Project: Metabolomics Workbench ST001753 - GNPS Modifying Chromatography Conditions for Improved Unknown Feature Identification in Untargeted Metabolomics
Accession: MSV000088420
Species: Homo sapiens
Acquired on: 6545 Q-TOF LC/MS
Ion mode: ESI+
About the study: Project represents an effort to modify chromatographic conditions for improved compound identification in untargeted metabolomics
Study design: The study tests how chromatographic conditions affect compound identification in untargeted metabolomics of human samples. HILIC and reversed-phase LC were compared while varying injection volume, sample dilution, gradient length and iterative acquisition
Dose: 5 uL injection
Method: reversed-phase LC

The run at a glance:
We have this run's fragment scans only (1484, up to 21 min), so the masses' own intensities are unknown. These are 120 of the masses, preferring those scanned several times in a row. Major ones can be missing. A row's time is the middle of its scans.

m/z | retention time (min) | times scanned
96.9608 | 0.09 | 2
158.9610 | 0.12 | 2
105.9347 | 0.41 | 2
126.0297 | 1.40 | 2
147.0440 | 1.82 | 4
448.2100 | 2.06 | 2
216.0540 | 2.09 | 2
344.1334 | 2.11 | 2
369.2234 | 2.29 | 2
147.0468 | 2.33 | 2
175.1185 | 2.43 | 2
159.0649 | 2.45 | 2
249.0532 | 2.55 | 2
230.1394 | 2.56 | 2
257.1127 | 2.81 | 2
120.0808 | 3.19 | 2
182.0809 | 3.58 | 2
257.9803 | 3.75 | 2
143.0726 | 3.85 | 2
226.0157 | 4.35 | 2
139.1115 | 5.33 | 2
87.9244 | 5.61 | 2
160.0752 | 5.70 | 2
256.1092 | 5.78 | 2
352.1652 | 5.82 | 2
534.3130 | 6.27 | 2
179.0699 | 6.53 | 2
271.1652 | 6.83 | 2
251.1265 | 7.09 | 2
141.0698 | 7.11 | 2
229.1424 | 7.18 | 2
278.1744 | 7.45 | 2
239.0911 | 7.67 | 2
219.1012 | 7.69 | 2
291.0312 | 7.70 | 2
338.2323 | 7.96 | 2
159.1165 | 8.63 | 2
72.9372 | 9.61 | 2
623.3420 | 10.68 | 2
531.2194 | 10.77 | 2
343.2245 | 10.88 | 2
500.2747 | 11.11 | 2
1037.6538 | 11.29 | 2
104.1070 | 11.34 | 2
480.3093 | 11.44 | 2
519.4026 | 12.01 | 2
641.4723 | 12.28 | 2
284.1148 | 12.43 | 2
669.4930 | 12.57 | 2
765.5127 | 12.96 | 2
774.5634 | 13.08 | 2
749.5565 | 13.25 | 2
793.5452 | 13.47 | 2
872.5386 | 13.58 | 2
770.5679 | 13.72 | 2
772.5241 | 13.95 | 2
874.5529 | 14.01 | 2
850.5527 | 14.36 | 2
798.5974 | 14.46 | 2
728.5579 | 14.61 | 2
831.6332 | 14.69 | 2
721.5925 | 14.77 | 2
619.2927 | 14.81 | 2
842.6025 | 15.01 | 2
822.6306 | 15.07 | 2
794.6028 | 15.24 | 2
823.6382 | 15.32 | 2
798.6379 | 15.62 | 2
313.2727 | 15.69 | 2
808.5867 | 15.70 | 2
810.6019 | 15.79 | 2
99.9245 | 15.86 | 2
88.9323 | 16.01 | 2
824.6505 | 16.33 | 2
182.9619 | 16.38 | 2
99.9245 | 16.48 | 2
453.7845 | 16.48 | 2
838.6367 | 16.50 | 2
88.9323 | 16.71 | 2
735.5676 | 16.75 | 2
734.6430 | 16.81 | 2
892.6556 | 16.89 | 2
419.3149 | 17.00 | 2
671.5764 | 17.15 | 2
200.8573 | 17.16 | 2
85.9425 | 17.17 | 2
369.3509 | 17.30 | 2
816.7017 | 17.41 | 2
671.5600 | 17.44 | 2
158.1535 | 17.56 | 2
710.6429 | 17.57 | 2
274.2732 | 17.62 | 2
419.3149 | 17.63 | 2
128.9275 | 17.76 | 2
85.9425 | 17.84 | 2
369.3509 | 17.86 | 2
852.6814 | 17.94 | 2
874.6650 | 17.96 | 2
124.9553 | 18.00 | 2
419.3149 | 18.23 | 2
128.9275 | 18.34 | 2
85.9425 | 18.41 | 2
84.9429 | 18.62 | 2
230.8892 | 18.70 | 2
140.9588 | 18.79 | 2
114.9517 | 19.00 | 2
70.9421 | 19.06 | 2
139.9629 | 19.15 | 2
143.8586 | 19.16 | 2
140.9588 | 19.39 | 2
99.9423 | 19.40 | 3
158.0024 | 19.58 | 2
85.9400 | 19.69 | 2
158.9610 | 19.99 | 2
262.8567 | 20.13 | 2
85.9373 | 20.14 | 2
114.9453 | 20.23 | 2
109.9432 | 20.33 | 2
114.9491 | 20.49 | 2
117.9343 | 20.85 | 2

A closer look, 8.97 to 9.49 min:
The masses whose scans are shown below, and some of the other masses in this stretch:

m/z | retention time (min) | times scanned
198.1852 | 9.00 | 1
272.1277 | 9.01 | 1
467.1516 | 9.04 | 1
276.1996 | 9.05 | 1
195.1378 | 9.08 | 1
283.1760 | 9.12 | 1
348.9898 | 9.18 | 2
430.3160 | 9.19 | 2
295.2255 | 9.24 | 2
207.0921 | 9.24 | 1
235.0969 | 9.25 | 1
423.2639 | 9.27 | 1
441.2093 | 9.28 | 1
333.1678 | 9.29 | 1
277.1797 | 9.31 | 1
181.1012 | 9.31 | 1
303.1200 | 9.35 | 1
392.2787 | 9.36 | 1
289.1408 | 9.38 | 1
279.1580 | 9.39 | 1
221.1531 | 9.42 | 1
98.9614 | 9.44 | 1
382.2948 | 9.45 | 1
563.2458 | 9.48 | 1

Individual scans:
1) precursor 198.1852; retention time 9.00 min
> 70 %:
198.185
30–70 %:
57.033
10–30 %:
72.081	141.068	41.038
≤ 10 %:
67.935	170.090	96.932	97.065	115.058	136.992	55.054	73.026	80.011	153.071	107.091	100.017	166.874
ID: C12H24NO+; most likely C12H23NO as [M+H]+. No structure assigned. Confidence 0.87.
Peak assignments: 198.185 precursor; 97.065 C6H9O+; 72.081 C4H10N+; 57.033 C3H5O+; 55.054 C4H7+; 41.038 C3H5+

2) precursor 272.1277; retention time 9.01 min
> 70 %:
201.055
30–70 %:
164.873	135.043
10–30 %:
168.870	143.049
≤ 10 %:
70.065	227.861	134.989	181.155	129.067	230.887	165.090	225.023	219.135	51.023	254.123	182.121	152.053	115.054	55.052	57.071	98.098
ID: Composition C16H18NO3+; not identified further. Confidence 0.99. Class: Benzodioxoles.
Peak assignments: 201.055 C12H9O3+ (loss of C4H9N); 165.090 C10H13O2+; 143.049 C10H7O+; 135.043 C8H7O2+; 115.054 C9H7+; 70.065 C4H8N+; 51.023 C4H3+

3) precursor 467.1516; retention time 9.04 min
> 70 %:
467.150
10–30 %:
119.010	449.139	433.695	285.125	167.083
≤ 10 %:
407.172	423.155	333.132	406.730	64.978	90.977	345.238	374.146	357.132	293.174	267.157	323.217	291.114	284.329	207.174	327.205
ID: Ion formula probably C20H28NaO11+.

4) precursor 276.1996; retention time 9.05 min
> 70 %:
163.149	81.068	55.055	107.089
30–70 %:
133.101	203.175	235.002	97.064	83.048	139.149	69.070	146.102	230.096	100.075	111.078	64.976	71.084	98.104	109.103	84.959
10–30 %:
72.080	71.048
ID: Small ions: 100.075 C5H10NO+, 72.080 C4H10N+, 69.070 C5H9+, 55.055 C4H7+.

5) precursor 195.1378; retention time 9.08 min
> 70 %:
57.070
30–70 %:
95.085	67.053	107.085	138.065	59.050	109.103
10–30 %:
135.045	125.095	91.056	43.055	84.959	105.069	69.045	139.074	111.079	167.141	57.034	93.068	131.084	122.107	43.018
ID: Composition C12H19O2+; not identified further. Confidence 0.98.
Peak assignments: 111.079 C7H11O+ (loss of C5H8O); 107.085 C8H11+ (loss of C4H8O2); 105.069 C8H9+ (loss of C4H10O2); 95.085 C7H11+; 67.053 C5H7+; 59.050 C3H7O+; 57.070 C4H9+; 43.055 C3H7+; 43.018 C2H3O+

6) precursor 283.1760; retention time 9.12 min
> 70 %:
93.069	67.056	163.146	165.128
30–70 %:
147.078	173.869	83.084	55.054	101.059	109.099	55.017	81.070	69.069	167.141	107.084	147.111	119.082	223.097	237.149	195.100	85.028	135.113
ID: Small ions: 93.069 C7H9+, 81.070 C6H9+, 69.069 C5H9+, 55.054 C4H7+, 55.017 C3H3O+.

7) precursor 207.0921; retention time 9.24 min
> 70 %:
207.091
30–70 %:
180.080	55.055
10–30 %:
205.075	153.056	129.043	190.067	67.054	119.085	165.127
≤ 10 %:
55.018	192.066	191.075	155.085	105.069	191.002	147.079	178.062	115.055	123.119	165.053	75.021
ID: Ion formula probably C14H11N2+. The call may need more than this one scan.

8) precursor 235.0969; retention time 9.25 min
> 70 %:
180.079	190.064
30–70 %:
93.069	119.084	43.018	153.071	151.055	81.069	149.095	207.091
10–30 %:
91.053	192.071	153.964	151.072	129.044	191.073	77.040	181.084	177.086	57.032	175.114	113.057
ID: Ion formula probably C14H11N4+. The call may need more than this one scan.

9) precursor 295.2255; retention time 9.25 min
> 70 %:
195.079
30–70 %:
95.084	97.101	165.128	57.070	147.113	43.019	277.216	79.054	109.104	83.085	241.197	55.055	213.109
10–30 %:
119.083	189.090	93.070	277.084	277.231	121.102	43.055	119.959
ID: Ion formula probably C18H31O3+. Some main peaks are unassigned, so the spectrum may be mixed.

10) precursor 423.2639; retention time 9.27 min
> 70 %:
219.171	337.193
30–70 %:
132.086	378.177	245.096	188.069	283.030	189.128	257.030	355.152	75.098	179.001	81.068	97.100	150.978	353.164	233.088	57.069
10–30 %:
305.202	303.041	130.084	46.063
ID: Ion formula probably C26H35N2O3+. Some main peaks are unassigned, so the spectrum may be mixed.

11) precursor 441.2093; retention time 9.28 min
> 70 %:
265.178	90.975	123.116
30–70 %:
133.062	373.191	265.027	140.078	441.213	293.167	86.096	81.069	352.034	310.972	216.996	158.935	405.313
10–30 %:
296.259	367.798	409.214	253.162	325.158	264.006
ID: Mass differences fit C6H8O6 to 265.178. Small ions: 123.116 C9H15+, 86.096 C5H12N+, 81.069 C6H9+. Possible markers: 86.096 (leucine or isoleucine immonium).

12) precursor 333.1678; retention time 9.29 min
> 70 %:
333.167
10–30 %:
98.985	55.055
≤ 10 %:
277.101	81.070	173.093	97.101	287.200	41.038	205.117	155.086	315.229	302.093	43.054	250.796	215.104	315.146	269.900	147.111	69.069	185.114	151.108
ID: Ion formula probably C17H26NaO5+. Another ion of the same compound would help confirm this.

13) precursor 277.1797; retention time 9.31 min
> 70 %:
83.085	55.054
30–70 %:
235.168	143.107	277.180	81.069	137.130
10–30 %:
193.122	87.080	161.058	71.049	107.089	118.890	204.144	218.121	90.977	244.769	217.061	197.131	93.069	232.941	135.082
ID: Composition C17H25O3+; not identified further. Confidence 0.99.
Peak assignments: 277.180 precursor; 235.168 C15H23O2+ (loss of C2H2O); 197.131 C15H17+; 193.122 C12H17O2+ (loss of C5H8O); 161.058 C10H9O2+; 143.107 C8H15O2+; 93.069 C7H9+; 87.080 C5H11O+; 83.085 C6H11+; 81.069 C6H9+; 71.049 C4H7O+; 55.054 C4H7+
Structure candidates for C17H24O3 [M+H]+, most likely first: cyclandelate, CC1CC(OC(=O)C(O)c2ccccc2)CC(C)(C)C1: 0.10; C=CCC1=C(C)C(OC(=O)C2C(C)(C)C2(C)C)CC1=O: 0.07; not listed: 0.83

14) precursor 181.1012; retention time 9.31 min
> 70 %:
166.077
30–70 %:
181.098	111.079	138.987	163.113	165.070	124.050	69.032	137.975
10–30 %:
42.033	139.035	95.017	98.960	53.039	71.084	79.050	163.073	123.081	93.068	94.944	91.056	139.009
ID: No annotation.

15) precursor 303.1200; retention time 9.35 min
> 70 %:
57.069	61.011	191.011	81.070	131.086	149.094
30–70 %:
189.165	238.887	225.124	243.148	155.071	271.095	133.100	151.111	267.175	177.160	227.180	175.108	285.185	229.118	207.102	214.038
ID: Ion formula probably C15H20NaO5+.

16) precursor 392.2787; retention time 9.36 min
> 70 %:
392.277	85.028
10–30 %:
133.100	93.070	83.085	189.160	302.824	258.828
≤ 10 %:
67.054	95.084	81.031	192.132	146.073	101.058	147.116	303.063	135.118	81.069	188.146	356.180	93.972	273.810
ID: Composition C23H38NO4+; not identified further. Confidence 0.93.
Peak assignments: 392.277 precursor; 147.116 C11H15+; 146.073 C10H10O+•; 133.100 C10H13+; 93.070 C7H9+; 85.028 C4H5O2+; 83.085 C6H11+; 81.069 C6H9+; 67.054 C5H7+

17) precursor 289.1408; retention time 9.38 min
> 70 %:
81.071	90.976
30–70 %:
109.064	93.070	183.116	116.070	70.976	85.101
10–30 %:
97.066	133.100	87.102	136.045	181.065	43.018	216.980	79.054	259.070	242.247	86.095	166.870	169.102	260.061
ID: Small ions: 133.100 C10H13+, 116.070 C5H10NO2+, 93.070 C7H9+, 85.101 C6H13+, 79.054 C6H7+, 43.018 C2H3O+.

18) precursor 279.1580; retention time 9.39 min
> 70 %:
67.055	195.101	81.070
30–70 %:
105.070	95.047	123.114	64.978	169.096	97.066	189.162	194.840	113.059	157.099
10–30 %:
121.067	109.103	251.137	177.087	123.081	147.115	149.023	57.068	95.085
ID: Ion formula probably C16H23O4+.

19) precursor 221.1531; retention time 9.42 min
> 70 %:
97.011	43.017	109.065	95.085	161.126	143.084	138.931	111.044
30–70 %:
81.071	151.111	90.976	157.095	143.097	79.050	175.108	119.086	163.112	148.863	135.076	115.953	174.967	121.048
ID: Ion formula probably C14H21O2+.

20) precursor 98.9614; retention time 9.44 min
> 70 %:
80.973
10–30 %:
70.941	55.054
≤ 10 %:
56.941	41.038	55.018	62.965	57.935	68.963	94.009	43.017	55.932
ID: Likely inorganic or metal-containing ion. Confidence 0.80.

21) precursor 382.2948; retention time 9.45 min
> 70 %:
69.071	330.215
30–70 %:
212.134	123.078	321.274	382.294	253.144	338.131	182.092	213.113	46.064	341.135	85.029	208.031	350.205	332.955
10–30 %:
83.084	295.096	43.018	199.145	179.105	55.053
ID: Ion formula probably C22H40NO4+. Some main peaks are unassigned, so the spectrum may be mixed.

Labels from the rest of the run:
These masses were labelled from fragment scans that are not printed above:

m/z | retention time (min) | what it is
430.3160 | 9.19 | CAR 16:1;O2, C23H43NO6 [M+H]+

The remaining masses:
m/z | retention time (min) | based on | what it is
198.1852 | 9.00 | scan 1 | probably C12H23NO [M+H]+
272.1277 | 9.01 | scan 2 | C16H18NO3+
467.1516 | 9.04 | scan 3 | tentatively C20H28NaO11+
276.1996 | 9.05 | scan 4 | no label
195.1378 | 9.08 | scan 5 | C12H19O2+
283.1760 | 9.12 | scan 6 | no label
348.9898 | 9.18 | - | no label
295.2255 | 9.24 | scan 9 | tentatively C18H31O3+ (the spectrum may be mixed)
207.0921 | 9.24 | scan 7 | tentatively C14H11N2+
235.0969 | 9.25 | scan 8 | tentatively C14H11N4+
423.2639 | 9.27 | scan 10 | tentatively C26H35N2O3+ (the spectrum may be mixed)
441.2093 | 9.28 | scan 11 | no label
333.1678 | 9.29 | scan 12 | tentatively C17H26NaO5+
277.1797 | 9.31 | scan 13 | C17H25O3+
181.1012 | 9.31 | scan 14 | no label
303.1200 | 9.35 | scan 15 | tentatively C15H20NaO5+
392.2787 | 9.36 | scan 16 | C23H38NO4+
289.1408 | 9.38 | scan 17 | no label
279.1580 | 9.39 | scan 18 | tentatively C16H23O4+
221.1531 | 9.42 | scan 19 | tentatively C14H21O2+
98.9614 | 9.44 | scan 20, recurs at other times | probably an inorganic or metal-containing ion (perhaps background, or a peak's tail)
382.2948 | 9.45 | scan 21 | tentatively C22H40NO4+ (the spectrum may be mixed)
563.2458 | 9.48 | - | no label